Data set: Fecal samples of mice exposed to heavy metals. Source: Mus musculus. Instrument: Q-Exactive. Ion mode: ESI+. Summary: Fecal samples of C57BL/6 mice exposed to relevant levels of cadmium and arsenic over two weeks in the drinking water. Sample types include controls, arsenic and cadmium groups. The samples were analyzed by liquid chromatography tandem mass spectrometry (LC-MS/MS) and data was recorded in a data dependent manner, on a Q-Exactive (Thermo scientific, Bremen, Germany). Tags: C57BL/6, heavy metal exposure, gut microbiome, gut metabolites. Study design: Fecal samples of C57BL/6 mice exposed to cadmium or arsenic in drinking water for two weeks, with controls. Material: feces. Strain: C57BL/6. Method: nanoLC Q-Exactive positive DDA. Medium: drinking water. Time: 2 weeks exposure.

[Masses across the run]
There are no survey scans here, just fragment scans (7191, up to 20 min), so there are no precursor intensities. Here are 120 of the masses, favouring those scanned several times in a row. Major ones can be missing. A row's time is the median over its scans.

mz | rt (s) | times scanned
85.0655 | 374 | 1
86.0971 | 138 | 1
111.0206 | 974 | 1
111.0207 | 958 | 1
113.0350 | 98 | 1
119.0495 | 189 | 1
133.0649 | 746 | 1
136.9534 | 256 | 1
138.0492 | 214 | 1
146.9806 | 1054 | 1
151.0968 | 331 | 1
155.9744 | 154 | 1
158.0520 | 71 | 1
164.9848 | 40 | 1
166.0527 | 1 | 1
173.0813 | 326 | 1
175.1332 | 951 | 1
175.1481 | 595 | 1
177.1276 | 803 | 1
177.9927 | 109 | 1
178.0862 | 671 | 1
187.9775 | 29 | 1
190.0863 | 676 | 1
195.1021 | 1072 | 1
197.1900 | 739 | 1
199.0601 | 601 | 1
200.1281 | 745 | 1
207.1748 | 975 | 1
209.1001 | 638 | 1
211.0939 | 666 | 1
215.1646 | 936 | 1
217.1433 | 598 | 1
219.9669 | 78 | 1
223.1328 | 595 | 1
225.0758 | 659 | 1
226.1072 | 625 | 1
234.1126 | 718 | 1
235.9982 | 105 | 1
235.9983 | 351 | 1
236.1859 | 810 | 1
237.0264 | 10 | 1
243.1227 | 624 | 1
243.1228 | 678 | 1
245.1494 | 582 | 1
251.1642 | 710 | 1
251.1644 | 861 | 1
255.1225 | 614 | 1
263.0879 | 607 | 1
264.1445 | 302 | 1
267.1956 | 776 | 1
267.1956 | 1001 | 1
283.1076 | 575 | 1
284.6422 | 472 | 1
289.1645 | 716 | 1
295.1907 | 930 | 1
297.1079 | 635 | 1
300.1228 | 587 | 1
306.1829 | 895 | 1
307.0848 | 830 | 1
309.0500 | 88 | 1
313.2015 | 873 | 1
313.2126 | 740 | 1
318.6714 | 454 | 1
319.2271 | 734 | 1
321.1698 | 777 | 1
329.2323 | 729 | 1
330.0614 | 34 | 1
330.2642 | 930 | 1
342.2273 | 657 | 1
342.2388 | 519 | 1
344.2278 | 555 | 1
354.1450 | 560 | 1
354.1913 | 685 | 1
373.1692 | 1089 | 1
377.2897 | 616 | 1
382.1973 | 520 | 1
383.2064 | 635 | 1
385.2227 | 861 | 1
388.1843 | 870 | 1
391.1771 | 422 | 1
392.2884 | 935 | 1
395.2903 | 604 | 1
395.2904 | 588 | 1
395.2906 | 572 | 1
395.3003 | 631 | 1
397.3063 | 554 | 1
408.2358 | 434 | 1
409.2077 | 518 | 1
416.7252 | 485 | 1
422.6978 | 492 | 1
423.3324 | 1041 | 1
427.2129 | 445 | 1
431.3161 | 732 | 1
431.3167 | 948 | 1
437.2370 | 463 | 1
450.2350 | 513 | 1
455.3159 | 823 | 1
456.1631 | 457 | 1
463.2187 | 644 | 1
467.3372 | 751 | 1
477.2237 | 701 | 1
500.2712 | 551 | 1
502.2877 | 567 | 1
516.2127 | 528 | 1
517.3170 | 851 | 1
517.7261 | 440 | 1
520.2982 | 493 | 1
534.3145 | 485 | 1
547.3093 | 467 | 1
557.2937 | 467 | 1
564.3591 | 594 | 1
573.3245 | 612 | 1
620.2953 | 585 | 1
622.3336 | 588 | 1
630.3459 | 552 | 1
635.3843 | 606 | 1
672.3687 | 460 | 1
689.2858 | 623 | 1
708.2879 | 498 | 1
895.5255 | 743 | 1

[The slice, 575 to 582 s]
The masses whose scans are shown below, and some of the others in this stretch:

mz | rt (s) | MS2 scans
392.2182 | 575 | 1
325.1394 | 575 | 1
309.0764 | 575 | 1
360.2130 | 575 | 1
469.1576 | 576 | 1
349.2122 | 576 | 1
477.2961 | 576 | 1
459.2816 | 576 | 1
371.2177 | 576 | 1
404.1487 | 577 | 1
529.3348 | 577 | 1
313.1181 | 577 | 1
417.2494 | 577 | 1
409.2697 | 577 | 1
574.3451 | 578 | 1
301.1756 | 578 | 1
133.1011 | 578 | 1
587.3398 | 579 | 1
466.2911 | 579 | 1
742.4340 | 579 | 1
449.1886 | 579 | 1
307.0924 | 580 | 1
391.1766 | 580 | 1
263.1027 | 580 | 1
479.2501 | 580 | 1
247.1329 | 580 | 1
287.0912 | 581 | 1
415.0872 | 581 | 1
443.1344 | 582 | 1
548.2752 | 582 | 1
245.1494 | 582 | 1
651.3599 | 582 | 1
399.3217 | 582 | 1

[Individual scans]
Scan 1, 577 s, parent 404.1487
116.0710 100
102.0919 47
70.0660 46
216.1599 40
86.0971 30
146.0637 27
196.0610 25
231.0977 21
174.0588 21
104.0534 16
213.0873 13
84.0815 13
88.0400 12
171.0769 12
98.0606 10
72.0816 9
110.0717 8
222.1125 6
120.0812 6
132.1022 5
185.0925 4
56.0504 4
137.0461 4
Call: Assigned product ions: 116.0710 C5H10NO2+, 102.0919 C5H12NO+, 70.0660 C4H8N+. C16H26N3O7S+; most likely C16H25N3O7S as [M+H]+. No structure assigned. Class: Carboxylic acids and derivatives.
Ranked candidates for C16H25N3O7S [M+H]+:
CSCCC(NC(C)=O)C(=O)NC(CC(=O)O)C(=O)N1CCCC1C(=O)O (in silico) (22%)
not listed (78%)

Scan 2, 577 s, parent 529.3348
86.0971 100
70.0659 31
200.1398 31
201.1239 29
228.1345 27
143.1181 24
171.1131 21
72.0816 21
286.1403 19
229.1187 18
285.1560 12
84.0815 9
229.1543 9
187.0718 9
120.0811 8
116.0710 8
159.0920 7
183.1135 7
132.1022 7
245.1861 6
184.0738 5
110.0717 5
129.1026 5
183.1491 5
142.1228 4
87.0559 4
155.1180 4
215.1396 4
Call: Low-mass fragments fit 120.0811 C8H10N+, 86.0971 C5H12N+, 84.0815 C5H10N+, 72.0816 C4H10N+, 70.0659 C4H8N+. Commonly read as 70.0659 (proline immonium), though other structures fit. Candidate ion formulas, none certain: C24H45N6O7+, score 0.08.

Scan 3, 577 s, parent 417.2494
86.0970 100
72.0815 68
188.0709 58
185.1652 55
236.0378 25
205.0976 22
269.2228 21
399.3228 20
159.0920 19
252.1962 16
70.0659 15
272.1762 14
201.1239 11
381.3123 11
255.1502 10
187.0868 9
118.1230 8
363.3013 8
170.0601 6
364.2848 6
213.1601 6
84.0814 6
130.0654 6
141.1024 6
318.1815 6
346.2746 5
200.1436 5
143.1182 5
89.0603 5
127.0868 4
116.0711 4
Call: Fragment formulas: 188.0709 C11H10NO2+, 185.1652 C10H21N2O+, 86.0970 C5H12N+, 72.0815 C4H10N+. [M+H]+ of C22H32N4O4; a weak lead is CC(C)CC(NC(=O)C(N)C(C)C)C(=O)NC(Cc1c[nH]c2ccccc12)C(=O)O or something close to it.

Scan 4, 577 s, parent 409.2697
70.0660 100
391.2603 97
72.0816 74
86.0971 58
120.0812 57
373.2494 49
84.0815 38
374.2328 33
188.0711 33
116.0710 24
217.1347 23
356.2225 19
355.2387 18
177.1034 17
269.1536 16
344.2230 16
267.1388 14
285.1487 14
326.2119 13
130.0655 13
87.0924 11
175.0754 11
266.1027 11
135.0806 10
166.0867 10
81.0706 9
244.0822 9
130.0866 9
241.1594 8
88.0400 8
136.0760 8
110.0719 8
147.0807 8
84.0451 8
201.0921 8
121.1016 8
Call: Peaks explained: 391.2603 C22H35N2O4+, 86.0971 C5H12N+, 72.0816 C4H10N+, 70.0660 C4H8N+. Best formula C22H36N2O5 as [M+H]+; not identified further.

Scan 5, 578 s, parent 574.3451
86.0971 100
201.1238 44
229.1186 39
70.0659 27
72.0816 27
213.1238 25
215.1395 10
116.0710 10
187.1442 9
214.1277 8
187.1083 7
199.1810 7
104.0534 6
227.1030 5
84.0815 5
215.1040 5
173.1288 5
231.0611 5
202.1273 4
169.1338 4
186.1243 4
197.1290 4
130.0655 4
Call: Assigned product ions: 229.1186 C10H17N2O4+, 213.1238 C10H17N2O3+, 201.1238 C9H17N2O3+, 86.0971 C5H12N+, 72.0816 C4H10N+, 70.0659 C4H8N+. C26H48N5O9+; most likely C26H47N5O9 as [M+H]+. No structure assigned.

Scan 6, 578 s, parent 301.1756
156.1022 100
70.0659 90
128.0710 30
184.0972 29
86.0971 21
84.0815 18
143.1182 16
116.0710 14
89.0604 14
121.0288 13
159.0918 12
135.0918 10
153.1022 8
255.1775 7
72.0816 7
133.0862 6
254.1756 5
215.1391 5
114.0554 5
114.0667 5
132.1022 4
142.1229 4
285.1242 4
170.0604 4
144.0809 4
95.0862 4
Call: Assigned ions: 184.0972 C9H14NO3+, 156.1022 C8H14NO2+, 128.0710 C6H10NO2+, 86.0971 C5H12N+, 84.0815 C5H10N+, 70.0659 C4H8N+. C14H25N2O5+; most likely C14H24N2O5 as [M+H]+. No structure assigned.

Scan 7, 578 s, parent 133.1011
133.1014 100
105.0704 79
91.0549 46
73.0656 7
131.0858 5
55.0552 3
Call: Fragment formulas: 105.0704 C8H9+, 91.0549 C7H7+, 55.0552 C4H7+. The ion is C10H13+.

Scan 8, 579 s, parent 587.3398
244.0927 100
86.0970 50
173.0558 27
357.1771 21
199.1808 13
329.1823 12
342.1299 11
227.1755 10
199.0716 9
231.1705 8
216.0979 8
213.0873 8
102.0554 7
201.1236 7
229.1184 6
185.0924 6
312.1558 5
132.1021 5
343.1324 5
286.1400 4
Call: Assigned ions: 357.1771 C15H25N4O6+, 199.1808 C11H23N2O+, 173.0558 C6H9N2O4+, 86.0970 C5H12N+. C26H47N6O9+; most likely C26H46N6O9 as [M+H]+. No structure assigned. Class: Carboxylic acids and derivatives.

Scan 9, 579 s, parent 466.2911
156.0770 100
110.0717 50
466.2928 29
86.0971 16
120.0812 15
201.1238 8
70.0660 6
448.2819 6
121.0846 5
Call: Fragment formulas: 201.1238 C9H17N2O3+, 156.0770 C6H10N3O2+, 120.0812 C8H10N+, 110.0717 C5H8N3+, 86.0971 C5H12N+, 70.0660 C4H8N+. C24H40N3O6+; most likely C24H39N3O6 as [M+H]+. No structure assigned.

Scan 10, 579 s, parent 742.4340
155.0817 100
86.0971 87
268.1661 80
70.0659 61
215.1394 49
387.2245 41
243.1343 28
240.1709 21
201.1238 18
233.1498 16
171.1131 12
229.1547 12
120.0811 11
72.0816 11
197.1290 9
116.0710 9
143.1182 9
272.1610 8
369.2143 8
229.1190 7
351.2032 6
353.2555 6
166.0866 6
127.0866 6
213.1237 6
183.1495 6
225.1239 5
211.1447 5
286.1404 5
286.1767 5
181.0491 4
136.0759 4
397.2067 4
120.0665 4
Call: Low-mass fragments fit 120.0811 C8H10N+, 116.0710 C5H10NO2+, 86.0971 C5H12N+, 72.0816 C4H10N+, 70.0659 C4H8N+. Commonly read as 86.0971 (leucine or isoleucine immonium), 70.0659 (proline immonium), though other structures fit.

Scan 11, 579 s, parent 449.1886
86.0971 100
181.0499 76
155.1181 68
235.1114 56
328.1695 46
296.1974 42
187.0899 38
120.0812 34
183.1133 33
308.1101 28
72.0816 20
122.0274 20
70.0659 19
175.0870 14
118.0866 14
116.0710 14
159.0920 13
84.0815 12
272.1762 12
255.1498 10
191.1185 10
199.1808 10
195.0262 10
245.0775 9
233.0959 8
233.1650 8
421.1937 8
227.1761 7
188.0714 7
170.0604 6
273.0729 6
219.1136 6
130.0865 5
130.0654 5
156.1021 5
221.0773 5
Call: Low-mass fragments fit 120.0812 C8H10N+, 118.0866 C5H12NO2+, 86.0971 C5H12N+, 72.0816 C4H10N+, 70.0659 C4H8N+. Commonly read as 120.0812 (phenylalanine immonium), 86.0971 (leucine or isoleucine immonium), 70.0659 (proline immonium), though other structures fit.

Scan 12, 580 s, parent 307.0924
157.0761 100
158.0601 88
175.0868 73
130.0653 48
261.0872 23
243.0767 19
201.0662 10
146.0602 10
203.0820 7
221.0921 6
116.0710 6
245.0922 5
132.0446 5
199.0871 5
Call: Fragments: 261.0872 C13H13N2O4+, 243.0767 C13H11N2O3+, 175.0868 C10H11N2O+, 158.0601 C10H8NO+, 157.0761 C10H9N2+, 130.0653 C9H8N+. C14H15N2O6+; most likely C14H14N2O6 as [M+H]+. No structure assigned.

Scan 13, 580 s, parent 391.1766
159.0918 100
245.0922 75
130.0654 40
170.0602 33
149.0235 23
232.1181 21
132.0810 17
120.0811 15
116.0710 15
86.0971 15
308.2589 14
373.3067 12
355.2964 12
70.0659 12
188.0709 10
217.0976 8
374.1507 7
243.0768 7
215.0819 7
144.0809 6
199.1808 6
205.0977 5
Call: Fragment formulas: 245.0922 C13H13N2O3+, 170.0602 C11H8NO+, 159.0918 C10H11N2+, 130.0654 C9H8N+. Formula C22H22N4O3, ion [M+H]+. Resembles H-trp-trp-oh (NC(Cc1c[nH]c2ccccc12)C(=O)NC(Cc1c[nH]c2ccccc12)C(=O)O) but not peak for peak; possibly an isomer.

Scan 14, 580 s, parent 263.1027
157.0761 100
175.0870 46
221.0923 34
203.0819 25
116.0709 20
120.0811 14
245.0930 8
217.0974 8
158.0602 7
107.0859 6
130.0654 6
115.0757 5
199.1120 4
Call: Fragment formulas: 175.0870 C10H11N2O+, 157.0761 C10H9N2+. C13H15N2O4+; most likely C13H14N2O4 as [M+H]+. No structure assigned.
Ranked candidates for C13H14N2O4 [M+H]+:
CC(=O)N1C(C(=O)O)CC2(O)c3ccccc3NC12 (23%)
2-acetamido-3-(2-oxo-1,3-dihydroindol-3-yl)propanoic acid, CC(=O)NC(CC1C(=O)Nc2ccccc21)C(=O)O (6%)
2-[acetyl(hydroxy)amino]-3-(1H-indol-3-yl)propanoic acid, CC(=O)N(O)C(Cc1c[nH]c2ccccc12)C(=O)O (3%)
not listed (68%)

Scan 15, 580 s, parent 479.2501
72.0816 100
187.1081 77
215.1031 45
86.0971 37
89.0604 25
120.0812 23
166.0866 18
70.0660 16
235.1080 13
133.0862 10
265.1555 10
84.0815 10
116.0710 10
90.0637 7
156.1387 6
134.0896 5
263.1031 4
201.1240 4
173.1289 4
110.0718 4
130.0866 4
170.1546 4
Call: Low-mass fragments fit 120.0812 C8H10N+, 89.0604 C4H9O2+, 86.0971 C5H12N+, 72.0816 C4H10N+, 70.0660 C4H8N+. Commonly read as 120.0812 (phenylalanine immonium), 89.0604 (polyethylene glycol unit), 86.0971 (leucine or isoleucine immonium), though other structures fit.

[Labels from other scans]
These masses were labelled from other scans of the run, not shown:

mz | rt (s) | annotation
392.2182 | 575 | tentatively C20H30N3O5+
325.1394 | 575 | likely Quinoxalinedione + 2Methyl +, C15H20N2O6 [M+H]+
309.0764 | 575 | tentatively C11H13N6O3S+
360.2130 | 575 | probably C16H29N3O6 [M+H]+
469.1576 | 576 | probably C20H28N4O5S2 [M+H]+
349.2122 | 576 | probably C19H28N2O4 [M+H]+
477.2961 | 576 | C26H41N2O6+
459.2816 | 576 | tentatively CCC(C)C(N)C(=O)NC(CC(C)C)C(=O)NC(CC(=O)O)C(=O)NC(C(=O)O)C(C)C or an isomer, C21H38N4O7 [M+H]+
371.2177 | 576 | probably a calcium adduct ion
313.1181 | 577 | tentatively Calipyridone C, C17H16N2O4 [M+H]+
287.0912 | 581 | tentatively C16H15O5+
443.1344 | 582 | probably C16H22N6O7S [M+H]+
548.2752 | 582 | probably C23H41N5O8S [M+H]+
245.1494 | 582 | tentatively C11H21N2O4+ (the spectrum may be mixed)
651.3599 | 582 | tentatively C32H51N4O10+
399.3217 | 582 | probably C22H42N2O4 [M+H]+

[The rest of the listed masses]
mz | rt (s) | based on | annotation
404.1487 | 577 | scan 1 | probably C16H25N3O7S [M+H]+
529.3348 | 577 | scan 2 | not assigned
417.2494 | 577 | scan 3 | tentatively CC(C)CC(NC(=O)C(N)C(C)C)C(=O)NC(Cc1c[nH]c2ccccc12)C(=O)O or an isomer, C22H32N4O4 [M+H]+
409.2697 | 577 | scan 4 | probably C22H36N2O5 [M+H]+
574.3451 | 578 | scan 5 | probably C26H47N5O9 [M+H]+
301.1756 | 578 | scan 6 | probably C14H24N2O5 [M+H]+
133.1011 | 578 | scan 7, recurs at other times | C10H13+ (perhaps background, or a peak's tail)
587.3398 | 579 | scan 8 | probably C26H46N6O9 [M+H]+
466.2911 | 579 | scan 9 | probably C24H39N3O6 [M+H]+
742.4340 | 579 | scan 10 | not assigned
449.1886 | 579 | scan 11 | not assigned
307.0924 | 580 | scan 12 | probably C14H14N2O6 [M+H]+
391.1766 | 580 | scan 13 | tentatively H-trp-trp-oh or an isomer, C22H22N4O3 [M+H]+
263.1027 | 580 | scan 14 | probably C13H14N2O4 [M+H]+
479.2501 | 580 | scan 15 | not assigned
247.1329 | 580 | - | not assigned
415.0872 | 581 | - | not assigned